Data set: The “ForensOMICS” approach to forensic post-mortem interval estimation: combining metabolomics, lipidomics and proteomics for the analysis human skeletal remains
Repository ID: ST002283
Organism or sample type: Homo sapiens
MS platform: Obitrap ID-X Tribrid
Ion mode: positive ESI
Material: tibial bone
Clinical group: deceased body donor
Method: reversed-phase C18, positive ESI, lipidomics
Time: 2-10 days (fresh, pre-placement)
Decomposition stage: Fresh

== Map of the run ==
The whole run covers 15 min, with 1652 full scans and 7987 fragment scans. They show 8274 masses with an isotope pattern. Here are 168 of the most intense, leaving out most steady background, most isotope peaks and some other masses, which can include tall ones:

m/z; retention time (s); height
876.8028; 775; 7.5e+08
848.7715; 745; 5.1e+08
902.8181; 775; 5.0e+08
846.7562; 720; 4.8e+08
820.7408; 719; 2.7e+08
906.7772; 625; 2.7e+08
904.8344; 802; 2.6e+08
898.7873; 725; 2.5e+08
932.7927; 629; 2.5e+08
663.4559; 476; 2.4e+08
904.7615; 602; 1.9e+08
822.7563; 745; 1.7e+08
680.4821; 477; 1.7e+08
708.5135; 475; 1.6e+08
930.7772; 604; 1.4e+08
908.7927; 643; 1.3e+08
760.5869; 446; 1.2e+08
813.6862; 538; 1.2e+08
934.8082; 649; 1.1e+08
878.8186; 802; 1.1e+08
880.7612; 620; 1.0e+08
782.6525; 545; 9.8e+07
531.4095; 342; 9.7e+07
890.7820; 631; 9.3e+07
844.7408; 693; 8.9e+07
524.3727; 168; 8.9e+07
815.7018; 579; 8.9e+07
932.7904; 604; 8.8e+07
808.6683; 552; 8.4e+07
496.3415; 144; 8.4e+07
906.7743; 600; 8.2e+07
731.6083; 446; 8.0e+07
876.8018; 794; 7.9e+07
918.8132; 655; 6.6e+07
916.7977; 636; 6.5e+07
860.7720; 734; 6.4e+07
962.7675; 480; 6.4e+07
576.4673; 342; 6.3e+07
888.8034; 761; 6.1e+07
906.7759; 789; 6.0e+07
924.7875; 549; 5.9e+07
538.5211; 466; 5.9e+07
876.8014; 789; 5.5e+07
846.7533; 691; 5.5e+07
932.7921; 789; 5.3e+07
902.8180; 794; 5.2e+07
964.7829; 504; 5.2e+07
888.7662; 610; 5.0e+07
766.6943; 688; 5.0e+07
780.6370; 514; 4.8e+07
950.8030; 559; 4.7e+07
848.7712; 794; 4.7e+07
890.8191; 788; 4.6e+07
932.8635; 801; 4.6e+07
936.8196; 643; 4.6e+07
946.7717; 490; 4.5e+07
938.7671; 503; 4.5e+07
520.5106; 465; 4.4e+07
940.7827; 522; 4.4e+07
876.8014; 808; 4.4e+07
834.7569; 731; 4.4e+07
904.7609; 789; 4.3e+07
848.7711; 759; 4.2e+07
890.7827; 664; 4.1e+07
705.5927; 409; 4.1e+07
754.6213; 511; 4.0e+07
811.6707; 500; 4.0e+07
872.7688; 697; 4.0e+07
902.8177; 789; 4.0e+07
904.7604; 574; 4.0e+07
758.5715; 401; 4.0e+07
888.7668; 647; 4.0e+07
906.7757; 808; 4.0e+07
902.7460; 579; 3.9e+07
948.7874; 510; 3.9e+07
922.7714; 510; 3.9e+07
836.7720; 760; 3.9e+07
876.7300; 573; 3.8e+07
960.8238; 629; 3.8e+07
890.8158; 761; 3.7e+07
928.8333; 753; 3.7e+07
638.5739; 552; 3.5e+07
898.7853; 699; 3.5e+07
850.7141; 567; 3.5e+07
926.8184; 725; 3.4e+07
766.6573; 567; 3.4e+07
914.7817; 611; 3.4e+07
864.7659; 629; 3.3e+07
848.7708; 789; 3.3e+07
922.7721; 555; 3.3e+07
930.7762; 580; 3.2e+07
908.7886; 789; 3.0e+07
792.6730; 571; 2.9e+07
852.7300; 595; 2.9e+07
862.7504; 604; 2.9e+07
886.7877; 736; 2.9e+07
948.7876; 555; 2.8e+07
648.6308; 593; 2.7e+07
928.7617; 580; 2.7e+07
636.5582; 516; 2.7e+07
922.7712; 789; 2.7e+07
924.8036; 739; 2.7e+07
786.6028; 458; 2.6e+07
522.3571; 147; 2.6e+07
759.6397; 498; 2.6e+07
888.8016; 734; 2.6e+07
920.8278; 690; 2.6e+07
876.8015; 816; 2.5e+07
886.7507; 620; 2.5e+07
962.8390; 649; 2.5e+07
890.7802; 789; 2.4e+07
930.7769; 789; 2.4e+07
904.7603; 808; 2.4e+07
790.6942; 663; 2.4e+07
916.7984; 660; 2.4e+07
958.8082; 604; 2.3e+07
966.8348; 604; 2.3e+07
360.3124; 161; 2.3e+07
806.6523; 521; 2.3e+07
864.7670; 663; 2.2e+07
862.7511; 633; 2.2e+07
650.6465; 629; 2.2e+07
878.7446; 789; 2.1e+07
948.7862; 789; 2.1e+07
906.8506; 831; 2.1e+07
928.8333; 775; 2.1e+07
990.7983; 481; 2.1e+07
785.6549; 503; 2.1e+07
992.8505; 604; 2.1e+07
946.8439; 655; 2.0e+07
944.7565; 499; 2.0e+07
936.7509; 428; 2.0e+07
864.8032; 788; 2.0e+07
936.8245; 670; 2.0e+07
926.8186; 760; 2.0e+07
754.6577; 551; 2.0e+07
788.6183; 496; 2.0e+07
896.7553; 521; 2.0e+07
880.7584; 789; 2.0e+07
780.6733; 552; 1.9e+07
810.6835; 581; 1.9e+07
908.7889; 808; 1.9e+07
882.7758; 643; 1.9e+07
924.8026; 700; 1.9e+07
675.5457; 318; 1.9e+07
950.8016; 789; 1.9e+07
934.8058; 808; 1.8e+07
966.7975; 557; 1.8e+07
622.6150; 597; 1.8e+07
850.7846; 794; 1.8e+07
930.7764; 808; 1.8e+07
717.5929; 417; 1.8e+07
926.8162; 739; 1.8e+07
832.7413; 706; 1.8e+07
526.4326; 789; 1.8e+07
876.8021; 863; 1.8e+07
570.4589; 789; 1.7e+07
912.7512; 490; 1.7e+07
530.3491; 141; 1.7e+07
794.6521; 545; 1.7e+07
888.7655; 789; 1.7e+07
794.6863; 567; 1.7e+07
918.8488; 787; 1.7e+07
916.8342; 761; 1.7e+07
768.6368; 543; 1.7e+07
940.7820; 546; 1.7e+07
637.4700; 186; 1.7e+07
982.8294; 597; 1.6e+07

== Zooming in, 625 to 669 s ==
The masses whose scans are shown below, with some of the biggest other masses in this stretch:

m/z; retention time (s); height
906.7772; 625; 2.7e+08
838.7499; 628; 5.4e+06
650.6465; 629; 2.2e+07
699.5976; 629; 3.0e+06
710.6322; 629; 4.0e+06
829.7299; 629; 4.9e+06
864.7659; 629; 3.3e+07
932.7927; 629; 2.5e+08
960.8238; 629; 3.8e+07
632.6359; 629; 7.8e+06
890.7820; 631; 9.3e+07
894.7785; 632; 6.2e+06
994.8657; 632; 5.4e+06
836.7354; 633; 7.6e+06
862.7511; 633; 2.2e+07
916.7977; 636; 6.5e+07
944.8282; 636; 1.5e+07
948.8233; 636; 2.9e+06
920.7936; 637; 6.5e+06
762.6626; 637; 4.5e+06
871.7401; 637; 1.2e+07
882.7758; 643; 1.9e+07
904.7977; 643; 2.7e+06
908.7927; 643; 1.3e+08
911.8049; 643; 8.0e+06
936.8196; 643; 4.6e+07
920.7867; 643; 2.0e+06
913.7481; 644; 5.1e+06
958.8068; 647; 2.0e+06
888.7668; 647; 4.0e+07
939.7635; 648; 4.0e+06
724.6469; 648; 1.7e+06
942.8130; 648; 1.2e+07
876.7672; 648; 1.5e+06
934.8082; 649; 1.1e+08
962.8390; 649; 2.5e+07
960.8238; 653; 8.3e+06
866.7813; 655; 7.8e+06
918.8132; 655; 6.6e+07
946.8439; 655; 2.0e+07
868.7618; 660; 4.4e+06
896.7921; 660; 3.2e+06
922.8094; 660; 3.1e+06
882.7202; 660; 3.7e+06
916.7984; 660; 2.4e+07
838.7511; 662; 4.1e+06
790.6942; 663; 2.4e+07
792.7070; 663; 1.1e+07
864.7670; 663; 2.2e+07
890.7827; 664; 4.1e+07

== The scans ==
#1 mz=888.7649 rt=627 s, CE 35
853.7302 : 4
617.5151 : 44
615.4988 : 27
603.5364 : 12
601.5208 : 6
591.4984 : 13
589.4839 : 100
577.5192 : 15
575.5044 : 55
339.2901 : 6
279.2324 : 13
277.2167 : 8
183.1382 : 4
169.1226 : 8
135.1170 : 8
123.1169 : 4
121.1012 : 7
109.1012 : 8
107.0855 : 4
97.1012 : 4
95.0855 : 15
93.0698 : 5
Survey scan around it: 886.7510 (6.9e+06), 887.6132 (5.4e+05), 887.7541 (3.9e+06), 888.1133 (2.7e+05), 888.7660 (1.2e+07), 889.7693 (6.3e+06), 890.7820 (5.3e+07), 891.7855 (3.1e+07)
C55H102NO7+; most likely C55H98O7 as [M+NH4]+. No structure assigned. Class: Glycerolipids.
Peak assignments:
- 93.0698 = C7H9+
- 95.0855 = C7H11+
- 107.0855 = C8H11+
- 109.1012 = C8H13+
- 123.1169 = C9H15+
- 169.1226 = C10H17O2+
- 183.1382 = C11H19O2+
- 277.2167 = C18H29O2+
- 279.2324 = C18H31O2+
- 339.2901 = C21H39O3+
- 575.5044 = C37H67O4+
- 577.5192 = C37H69O4+
- 589.4839 = C37H65O5+
- 591.4984 = C37H67O5+
- 601.5208 = C39H69O4+
- 603.5364 = C39H71O4+
- 615.4988 = C39H67O5+
- 617.5151 = C39H69O5+
- 853.7302 = C55H97O6+ (H2O + NH3 lost)

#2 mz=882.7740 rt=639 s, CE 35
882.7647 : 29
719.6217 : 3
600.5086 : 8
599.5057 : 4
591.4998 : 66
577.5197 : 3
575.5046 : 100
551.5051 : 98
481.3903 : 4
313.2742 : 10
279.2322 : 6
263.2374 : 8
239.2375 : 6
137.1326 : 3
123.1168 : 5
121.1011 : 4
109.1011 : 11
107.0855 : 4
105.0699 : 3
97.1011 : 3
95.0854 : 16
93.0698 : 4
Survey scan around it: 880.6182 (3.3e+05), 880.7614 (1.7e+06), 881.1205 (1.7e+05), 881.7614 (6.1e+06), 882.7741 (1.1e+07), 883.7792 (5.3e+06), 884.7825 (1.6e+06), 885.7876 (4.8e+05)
Best ion formula, uncertain: C53H104NO8+. Some main peaks are unassigned, so the spectrum may be mixed.

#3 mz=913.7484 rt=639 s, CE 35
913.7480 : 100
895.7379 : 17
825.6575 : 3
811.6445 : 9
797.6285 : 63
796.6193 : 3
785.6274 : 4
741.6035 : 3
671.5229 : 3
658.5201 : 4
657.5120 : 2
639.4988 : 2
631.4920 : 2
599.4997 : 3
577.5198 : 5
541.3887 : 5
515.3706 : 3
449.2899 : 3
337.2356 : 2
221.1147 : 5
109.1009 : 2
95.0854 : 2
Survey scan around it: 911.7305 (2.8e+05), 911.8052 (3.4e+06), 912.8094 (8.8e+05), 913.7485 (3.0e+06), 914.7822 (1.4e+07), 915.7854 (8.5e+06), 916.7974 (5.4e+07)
Best ion formula, uncertain: C55H102NaO8+.
Peak assignments:
- 221.1147 = C11H18NaO3+
- 449.2899 = C26H41O6+
- 515.3706 = C30H52NaO5+
- 541.3887 = C32H54NaO5+
- 577.5198 = C37H69O4+
- 599.4997 = C37H68NaO4+
- 671.5229 = C40H72NaO6+
- 741.6035 = C45H82NaO6+ (C10H20O2 lost)
- 785.6274 = C47H86NaO7+ (C8H16O lost)
- 797.6285 = C48H86NaO7+ (C7H16O lost)
- 811.6445 = C49H88NaO7+ (C6H14O lost)
- 825.6575 = C50H90NaO7+ (C5H12O lost)
- 895.7379 = C55H100NaO7+ (H2O lost)
- 913.7480 = precursor

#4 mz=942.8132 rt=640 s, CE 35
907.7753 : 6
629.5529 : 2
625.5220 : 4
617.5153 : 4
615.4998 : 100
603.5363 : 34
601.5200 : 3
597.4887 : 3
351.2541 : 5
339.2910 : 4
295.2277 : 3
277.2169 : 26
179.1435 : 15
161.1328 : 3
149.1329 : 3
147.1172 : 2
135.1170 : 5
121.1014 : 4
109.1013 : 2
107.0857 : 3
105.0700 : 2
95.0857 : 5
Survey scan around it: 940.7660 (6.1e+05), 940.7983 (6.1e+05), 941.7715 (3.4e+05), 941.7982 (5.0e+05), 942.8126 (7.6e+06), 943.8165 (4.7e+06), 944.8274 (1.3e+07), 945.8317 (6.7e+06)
Best ion formula, uncertain: C59H108NO7+.
Peak assignments:
- 95.0857 = C7H11+
- 179.1435 = C12H19O+
- 277.2169 = C18H29O2+
- 351.2541 = C21H35O4+
- 603.5363 = C39H71O4+
- 615.4998 = C39H67O5+
- 625.5220 = C41H69O4+
- 907.7753 = C59H103O6+ (H2O + NH3 lost)

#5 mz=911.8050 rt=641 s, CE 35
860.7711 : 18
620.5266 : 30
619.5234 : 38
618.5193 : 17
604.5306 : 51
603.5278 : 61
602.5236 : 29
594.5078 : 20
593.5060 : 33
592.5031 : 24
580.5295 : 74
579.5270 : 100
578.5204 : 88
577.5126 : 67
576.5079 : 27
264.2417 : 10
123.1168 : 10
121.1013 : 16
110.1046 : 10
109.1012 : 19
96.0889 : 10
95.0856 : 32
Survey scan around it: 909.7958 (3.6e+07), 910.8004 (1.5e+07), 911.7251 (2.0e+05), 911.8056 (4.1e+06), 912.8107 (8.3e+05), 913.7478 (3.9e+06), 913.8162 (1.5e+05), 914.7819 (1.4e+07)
Fragments with one fitting formula: 123.1168 C9H15+, 109.1012 C8H13+, 95.0856 C7H11+.

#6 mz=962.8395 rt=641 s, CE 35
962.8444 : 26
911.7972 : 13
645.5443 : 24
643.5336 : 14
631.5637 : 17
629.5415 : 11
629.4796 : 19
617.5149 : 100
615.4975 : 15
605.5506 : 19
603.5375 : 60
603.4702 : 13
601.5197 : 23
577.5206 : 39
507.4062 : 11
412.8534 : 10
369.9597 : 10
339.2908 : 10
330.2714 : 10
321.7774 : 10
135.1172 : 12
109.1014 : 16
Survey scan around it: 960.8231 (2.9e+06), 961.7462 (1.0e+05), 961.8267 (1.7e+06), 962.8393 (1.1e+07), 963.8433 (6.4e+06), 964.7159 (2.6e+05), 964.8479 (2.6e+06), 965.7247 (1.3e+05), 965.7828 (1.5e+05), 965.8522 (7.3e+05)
Best ion formula, uncertain: C59H112NO8+.
Peak assignments:
- 109.1014 = C8H13+
- 339.2908 = C21H39O3+
- 507.4062 = C31H55O5+
- 577.5206 = C37H69O4+
- 601.5197 = C39H69O4+
- 603.5375 = C39H71O4+
- 605.5506 = C39H73O4+
- 617.5149 = C39H69O5+
- 631.5637 = C41H75O4+
- 645.5443 = C41H73O5+
- 911.7972 = C58H105NO6+•
- 962.8444 = precursor

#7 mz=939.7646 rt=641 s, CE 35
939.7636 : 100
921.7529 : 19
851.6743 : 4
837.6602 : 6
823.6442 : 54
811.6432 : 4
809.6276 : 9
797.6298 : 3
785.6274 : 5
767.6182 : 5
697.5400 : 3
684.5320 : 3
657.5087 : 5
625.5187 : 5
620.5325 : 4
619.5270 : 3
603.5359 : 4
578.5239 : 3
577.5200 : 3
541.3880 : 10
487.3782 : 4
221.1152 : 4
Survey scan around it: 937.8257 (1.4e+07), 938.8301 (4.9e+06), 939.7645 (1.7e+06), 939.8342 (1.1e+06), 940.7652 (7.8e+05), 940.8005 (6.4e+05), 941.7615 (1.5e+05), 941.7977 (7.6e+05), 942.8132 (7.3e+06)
C57H104NaO8+; most likely C57H104O8 as [M+Na]+. No structure assigned.
Peak assignments:
- 221.1152 = C11H18NaO3+
- 541.3880 = C32H54NaO5+
- 577.5200 = C37H69O4+
- 603.5359 = C39H71O4+
- 619.5270 = C37H72NaO5+
- 697.5400 = C42H74NaO6+
- 767.6182 = C47H84NaO6+ (C10H20O2 lost)
- 797.6298 = C48H86NaO7+ (C9H18O lost)
- 809.6276 = C49H86NaO7+ (C8H18O lost)
- 811.6432 = C49H88NaO7+ (C8H16O lost)
- 823.6442 = C50H88NaO7+ (C7H16O lost)
- 837.6602 = C51H90NaO7+ (C6H14O lost)
- 851.6743 = C52H92NaO7+ (C5H12O lost)
- 921.7529 = C57H102NaO7+ (H2O lost)
- 939.7636 = precursor

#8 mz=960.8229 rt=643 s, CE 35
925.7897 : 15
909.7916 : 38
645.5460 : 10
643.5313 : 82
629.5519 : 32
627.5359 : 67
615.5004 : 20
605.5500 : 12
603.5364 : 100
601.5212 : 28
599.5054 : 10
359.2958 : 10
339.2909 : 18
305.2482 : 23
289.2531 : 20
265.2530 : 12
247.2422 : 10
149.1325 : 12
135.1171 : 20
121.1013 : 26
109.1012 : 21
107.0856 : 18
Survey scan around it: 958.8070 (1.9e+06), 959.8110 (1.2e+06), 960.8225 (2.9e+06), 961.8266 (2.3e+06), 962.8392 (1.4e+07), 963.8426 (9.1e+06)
Best ion formula, uncertain: C59H110NO8+.
Peak assignments:
- 107.0856 = C8H11+
- 109.1012 = C8H13+
- 149.1325 = C11H17+
- 247.2422 = C18H31+
- 265.2530 = C18H33O+
- 289.2531 = C20H33O+
- 305.2482 = C20H33O2+
- 339.2909 = C21H39O3+
- 359.2958 = C24H39O2+
- 599.5054 = C39H67O4+
- 601.5212 = C39H69O4+
- 603.5364 = C39H71O4+
- 605.5500 = C39H73O4+
- 615.5004 = C39H67O5+
- 627.5359 = C41H71O4+
- 629.5519 = C41H73O4+
- 643.5313 = C41H71O5+
- 645.5460 = C41H73O5+
- 925.7897 = C59H105O7+ (H2O + NH3 lost)

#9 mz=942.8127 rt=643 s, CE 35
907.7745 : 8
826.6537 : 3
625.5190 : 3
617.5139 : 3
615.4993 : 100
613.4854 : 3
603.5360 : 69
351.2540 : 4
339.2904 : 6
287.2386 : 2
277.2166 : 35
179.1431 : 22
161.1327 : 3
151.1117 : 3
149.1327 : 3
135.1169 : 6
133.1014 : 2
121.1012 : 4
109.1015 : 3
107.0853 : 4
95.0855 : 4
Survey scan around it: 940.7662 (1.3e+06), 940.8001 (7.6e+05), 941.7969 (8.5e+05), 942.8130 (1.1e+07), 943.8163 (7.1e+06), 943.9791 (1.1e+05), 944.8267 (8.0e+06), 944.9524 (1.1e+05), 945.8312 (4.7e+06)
Best ion formula, uncertain: C59H108NO7+.
Peak assignments:
- 179.1431 = C12H19O+
- 277.2166 = C18H29O2+
- 339.2904 = C21H39O3+
- 603.5360 = C39H71O4+
- 615.4993 = C39H67O5+
- 907.7745 = C59H103O6+ (H2O + NH3 lost)

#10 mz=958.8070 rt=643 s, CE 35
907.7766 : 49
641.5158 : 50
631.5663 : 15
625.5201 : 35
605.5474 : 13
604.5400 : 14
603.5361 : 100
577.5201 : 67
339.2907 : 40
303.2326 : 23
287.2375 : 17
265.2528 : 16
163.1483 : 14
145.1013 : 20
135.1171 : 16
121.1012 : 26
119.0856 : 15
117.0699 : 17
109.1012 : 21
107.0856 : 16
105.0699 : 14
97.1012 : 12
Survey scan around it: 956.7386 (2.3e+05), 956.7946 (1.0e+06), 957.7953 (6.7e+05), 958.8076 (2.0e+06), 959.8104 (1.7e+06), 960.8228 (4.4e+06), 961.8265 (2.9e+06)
Best ion formula, uncertain: C59H108NO8+.
Peak assignments:
- 97.1012 = C7H13+
- 105.0699 = C8H9+
- 107.0856 = C8H11+
- 109.1012 = C8H13+
- 117.0699 = C9H9+
- 119.0856 = C9H11+
- 145.1013 = C11H13+
- 163.1483 = C12H19+
- 265.2528 = C18H33O+
- 287.2375 = C20H31O+
- 303.2326 = C20H31O2+
- 339.2907 = C21H39O3+
- 577.5201 = C37H69O4+
- 603.5361 = C39H71O4+
- 625.5201 = C41H69O4+
- 631.5663 = C41H75O4+
- 641.5158 = C41H69O5+

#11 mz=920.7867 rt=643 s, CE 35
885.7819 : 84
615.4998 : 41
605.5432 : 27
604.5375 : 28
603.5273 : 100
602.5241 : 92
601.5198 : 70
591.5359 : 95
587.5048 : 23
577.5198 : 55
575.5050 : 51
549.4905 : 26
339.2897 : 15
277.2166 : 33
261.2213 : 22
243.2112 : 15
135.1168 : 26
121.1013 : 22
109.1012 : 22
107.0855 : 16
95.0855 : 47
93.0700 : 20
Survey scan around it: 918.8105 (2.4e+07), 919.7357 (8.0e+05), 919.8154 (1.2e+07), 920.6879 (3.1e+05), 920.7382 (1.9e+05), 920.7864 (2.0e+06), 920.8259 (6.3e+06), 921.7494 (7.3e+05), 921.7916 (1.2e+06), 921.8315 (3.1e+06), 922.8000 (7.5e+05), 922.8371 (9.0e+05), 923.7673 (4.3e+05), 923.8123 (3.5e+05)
Fragments with one fitting formula: 109.1012 C8H13+, 107.0855 C8H11+, 95.0855 C7H11+, 93.0700 C7H9+. The spectrum may be mixed.

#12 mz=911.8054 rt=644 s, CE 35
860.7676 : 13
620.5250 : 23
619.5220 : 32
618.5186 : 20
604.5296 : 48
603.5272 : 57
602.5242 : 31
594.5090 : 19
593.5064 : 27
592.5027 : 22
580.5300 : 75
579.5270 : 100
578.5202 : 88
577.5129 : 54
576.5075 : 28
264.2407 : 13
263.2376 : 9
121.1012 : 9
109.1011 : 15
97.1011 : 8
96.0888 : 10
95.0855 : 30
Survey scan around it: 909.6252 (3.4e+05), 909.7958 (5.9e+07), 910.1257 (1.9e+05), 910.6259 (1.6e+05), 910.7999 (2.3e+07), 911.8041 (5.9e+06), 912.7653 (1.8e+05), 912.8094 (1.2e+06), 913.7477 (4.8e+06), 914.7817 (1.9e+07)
Best ion formula, uncertain: C54H107N2O8+. The call may need more than this one scan.
Peak assignments:
- 95.0855 = C7H11+
- 97.1011 = C7H13+
- 109.1011 = C8H13+
- 263.2376 = C18H31O+
- 577.5129 = C32H69N2O6+
- 580.5300 = C36H70NO4+
- 594.5090 = C36H68NO5+

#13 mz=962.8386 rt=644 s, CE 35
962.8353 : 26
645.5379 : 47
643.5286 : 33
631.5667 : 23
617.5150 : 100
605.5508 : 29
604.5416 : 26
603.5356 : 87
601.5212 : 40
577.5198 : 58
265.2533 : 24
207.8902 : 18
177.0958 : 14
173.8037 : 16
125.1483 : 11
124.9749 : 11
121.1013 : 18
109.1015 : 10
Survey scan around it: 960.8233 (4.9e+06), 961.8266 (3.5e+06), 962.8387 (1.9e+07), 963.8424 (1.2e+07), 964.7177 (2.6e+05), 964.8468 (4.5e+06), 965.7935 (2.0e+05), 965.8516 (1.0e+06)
Best ion formula, uncertain: C59H112NO8+.
Peak assignments:
- 109.1015 = C8H13+
- 265.2533 = C18H33O+
- 577.5198 = C37H69O4+
- 601.5212 = C39H69O4+
- 603.5356 = C39H71O4+
- 605.5508 = C39H73O4+
- 617.5150 = C39H69O5+
- 631.5667 = C41H75O4+
- 962.8353 = precursor

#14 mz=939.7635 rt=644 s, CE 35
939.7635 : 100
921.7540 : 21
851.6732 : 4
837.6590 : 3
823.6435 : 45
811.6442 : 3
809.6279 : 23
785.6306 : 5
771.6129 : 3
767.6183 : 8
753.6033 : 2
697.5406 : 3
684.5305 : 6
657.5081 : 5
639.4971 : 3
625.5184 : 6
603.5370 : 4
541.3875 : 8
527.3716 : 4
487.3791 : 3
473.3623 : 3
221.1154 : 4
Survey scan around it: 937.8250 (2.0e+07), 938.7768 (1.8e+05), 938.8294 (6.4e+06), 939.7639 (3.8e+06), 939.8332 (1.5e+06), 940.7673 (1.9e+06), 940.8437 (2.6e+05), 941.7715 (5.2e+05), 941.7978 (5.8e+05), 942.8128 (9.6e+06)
Best ion formula, uncertain: C57H104NaO8+.
Peak assignments:
- 221.1154 = C11H18NaO3+
- 487.3791 = C31H51O4+
- 527.3716 = C31H52NaO5+
- 541.3875 = C32H54NaO5+
- 603.5370 = C39H71O4+
- 639.4971 = C39H68NaO5+
- 684.5305 = C41H73NaO6+•
- 697.5406 = C42H74NaO6+
- 753.6033 = C46H82NaO6+ (C11H22O2 lost)
- 767.6183 = C47H84NaO6+ (C10H20O2 lost)
- 809.6279 = C49H86NaO7+ (C8H18O lost)
- 811.6442 = C49H88NaO7+ (C8H16O lost)
- 823.6435 = C50H88NaO7+ (C7H16O lost)
- 837.6590 = C51H90NaO7+ (C6H14O lost)
- 851.6732 = C52H92NaO7+ (C5H12O lost)
- 921.7540 = C57H102NaO7+ (H2O lost)
- 939.7635 = precursor

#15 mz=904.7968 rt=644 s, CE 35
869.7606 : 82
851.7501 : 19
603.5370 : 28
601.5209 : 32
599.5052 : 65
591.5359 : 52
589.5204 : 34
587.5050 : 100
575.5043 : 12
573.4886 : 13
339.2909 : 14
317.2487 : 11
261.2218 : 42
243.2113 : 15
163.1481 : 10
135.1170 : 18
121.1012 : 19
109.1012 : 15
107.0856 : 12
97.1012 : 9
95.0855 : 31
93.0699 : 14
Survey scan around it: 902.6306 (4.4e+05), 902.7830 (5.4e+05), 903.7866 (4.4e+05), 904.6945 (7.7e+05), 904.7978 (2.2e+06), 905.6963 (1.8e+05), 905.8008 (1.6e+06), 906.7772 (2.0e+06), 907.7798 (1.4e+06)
Best ion formula, uncertain: C56H106NO7+.
Peak assignments:
- 93.0699 = C7H9+
- 95.0855 = C7H11+
- 97.1012 = C7H13+
- 107.0856 = C8H11+
- 109.1012 = C8H13+
- 163.1481 = C12H19+
- 243.2113 = C18H27+
- 261.2218 = C18H29O+
- 317.2487 = C21H33O2+
- 339.2909 = C21H39O3+
- 573.4886 = C37H65O4+
- 575.5043 = C37H67O4+
- 587.5050 = C38H67O4+
- 589.5204 = C38H69O4+
- 591.5359 = C38H71O4+
- 601.5209 = C39H69O4+
- 603.5370 = C39H71O4+
- 851.7501 = C56H99O5+ (2 H2O + NH3 lost)
- 869.7606 = C56H101O6+ (H2O + NH3 lost)

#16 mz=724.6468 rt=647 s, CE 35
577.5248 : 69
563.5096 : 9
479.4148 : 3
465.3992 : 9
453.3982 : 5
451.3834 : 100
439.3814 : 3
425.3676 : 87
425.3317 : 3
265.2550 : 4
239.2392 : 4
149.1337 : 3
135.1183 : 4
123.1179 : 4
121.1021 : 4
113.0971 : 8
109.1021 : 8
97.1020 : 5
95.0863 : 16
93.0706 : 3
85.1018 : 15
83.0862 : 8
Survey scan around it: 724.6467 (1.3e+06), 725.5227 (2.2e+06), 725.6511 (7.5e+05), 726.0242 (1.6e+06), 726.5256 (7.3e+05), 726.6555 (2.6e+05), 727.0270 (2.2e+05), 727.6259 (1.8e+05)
Fragments with one fitting formula: 95.0863 C7H11+, 85.1018 C6H13+, 83.0862 C6H11+.

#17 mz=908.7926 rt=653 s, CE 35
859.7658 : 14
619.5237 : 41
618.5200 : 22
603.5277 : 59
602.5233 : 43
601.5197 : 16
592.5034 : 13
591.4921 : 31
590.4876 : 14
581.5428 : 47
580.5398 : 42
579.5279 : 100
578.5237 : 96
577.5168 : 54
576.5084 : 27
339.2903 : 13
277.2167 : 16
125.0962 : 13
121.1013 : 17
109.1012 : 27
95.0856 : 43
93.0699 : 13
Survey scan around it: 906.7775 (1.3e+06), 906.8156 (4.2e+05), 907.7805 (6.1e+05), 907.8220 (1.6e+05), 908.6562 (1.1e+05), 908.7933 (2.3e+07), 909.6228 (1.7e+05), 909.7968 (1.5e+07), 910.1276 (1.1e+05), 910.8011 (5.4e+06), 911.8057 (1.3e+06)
Best ion formula, uncertain: C55H106NO8+.

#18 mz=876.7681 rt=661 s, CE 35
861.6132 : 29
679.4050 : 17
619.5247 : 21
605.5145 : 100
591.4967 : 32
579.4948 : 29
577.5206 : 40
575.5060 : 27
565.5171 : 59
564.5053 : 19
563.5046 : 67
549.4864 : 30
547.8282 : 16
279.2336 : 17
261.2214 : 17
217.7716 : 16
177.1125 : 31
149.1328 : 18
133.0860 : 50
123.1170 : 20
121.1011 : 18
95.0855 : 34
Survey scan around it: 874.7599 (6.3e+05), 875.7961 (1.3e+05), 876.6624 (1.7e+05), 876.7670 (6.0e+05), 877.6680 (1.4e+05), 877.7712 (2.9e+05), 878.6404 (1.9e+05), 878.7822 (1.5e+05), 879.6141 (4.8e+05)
Best ion formula, uncertain: C54H102NO7+.
Peak assignments:
- 95.0855 = C7H11+
- 123.1170 = C9H15+
- 149.1328 = C11H17+
- 261.2214 = C18H29O+
- 549.4864 = C35H65O4+
- 563.5046 = C36H67O4+
- 565.5171 = C36H69O4+
- 575.5060 = C37H67O4+
- 577.5206 = C37H69O4+
- 591.4967 = C37H67O5+
- 605.5145 = C38H69O5+
Candidates for C54H98O7 [M+NH4]+, with the chance of each:
- CCCCCCC(O)CC=CCCCCCCCC(=O)OC(CC=CCCCCCCCC(=O)OC(CC=CCCCCCCCC(=O)O)CCCCCC)CCCCCC, p=0.34
- something else, p=0.66

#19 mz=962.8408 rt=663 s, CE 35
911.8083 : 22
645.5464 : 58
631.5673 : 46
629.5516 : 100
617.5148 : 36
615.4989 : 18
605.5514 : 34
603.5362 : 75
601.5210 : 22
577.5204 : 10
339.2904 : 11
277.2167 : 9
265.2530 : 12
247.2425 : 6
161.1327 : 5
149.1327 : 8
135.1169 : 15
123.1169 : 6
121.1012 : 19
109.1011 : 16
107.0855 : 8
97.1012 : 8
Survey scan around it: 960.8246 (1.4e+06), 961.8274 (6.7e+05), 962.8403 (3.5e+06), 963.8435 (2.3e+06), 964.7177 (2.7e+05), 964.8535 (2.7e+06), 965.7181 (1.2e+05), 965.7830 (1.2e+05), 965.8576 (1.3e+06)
Best ion formula, uncertain: C59H112NO8+.
Peak assignments:
- 97.1012 = C7H13+
- 107.0855 = C8H11+
- 109.1011 = C8H13+
- 123.1169 = C9H15+
- 149.1327 = C11H17+
- 161.1327 = C12H17+
- 247.2425 = C18H31+
- 265.2530 = C18H33O+
- 277.2167 = C18H29O2+
- 339.2904 = C21H39O3+
- 577.5204 = C37H69O4+
- 601.5210 = C39H69O4+
- 603.5362 = C39H71O4+
- 605.5514 = C39H73O4+
- 617.5148 = C39H69O5+
- 629.5516 = C41H73O4+
- 631.5673 = C41H75O4+
- 645.5464 = C41H73O5+

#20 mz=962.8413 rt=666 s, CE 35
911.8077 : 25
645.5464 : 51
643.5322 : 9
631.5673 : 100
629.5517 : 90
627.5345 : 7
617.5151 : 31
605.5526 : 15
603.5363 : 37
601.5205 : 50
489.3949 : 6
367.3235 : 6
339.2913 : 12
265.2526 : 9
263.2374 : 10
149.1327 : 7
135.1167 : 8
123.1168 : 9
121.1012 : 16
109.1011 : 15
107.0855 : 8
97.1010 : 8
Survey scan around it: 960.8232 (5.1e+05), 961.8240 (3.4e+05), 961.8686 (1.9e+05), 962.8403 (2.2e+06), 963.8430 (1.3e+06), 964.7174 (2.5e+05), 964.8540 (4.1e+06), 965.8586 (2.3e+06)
Best ion formula, uncertain: C59H112NO8+.
Peak assignments:
- 97.1010 = C7H13+
- 107.0855 = C8H11+
- 109.1011 = C8H13+
- 123.1168 = C9H15+
- 149.1327 = C11H17+
- 263.2374 = C18H31O+
- 265.2526 = C18H33O+
- 339.2913 = C24H37N+•
- 489.3949 = C31H53O4+
- 601.5205 = C39H69O4+
- 603.5363 = C39H71O4+
- 605.5526 = C39H73O4+
- 617.5151 = C39H69O5+
- 629.5517 = C41H73O4+
- 631.5673 = C41H75O4+
- 645.5464 = C41H73O5+

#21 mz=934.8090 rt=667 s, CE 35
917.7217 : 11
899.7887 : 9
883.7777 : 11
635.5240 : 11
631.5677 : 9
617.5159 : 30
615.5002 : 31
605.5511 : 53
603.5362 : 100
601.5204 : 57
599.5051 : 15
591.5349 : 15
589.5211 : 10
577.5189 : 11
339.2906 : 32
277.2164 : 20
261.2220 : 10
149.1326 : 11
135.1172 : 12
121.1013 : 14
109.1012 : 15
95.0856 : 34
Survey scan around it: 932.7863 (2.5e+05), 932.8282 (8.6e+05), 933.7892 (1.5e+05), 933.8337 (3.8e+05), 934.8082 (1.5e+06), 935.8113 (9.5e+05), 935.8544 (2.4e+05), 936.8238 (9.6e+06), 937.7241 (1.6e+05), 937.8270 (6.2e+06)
C57H108NO8+; most likely C57H104O8 as [M+NH4]+. No structure assigned. Class: Glycerolipids.
Peak assignments:
- 95.0856 = C7H11+
- 109.1012 = C8H13+
- 149.1326 = C11H17+
- 261.2220 = C18H29O+
- 277.2164 = C18H29O2+
- 339.2906 = C21H39O3+
- 577.5189 = C37H69O4+
- 589.5211 = C38H69O4+
- 591.5349 = C38H71O4+
- 601.5204 = C39H69O4+
- 603.5362 = C39H71O4+
- 605.5511 = C39H73O4+
- 617.5159 = C39H69O5+
- 631.5677 = C41H75O4+
- 635.5240 = C39H71O6+

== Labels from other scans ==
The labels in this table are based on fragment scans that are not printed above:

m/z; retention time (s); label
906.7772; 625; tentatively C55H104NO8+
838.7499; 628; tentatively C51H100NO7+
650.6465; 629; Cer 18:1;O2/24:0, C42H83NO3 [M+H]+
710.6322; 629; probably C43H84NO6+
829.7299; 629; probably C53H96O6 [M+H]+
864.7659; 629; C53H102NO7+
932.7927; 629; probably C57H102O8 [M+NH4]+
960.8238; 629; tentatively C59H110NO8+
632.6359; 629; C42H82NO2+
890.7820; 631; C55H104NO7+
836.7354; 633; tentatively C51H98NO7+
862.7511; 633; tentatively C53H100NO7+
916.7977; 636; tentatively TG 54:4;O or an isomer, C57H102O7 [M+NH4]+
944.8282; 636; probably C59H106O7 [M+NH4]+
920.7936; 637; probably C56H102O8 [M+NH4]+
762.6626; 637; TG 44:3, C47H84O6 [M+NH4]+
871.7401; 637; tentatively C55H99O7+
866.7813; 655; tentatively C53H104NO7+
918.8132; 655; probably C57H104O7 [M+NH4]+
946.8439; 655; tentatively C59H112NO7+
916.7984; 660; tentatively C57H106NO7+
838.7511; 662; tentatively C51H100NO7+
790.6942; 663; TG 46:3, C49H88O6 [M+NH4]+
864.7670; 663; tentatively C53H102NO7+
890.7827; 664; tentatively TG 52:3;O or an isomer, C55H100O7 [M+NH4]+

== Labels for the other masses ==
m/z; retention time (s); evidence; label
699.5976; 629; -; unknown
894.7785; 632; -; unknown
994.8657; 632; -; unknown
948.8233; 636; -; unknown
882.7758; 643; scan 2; tentatively C53H104NO8+ (the spectrum may be mixed)
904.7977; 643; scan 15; tentatively C56H106NO7+
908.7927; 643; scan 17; tentatively C55H106NO8+
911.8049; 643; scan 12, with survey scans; probably an isotope peak of 908.7927, and not the ion that its scan alone suggests
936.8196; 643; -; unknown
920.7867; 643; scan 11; unknown
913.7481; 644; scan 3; tentatively C55H102NaO8+
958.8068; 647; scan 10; tentatively C59H108NO8+
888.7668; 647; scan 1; probably C55H98O7 [M+NH4]+
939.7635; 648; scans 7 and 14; probably C57H104O8 [M+Na]+
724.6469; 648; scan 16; unknown
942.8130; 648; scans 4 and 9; tentatively C59H108NO7+
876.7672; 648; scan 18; tentatively C54H102NO7+
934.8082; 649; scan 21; probably C57H104O8 [M+NH4]+
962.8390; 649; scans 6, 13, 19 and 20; tentatively C59H112NO8+
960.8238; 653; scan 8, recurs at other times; tentatively C59H110NO8+ (perhaps background, or a peak's tail)
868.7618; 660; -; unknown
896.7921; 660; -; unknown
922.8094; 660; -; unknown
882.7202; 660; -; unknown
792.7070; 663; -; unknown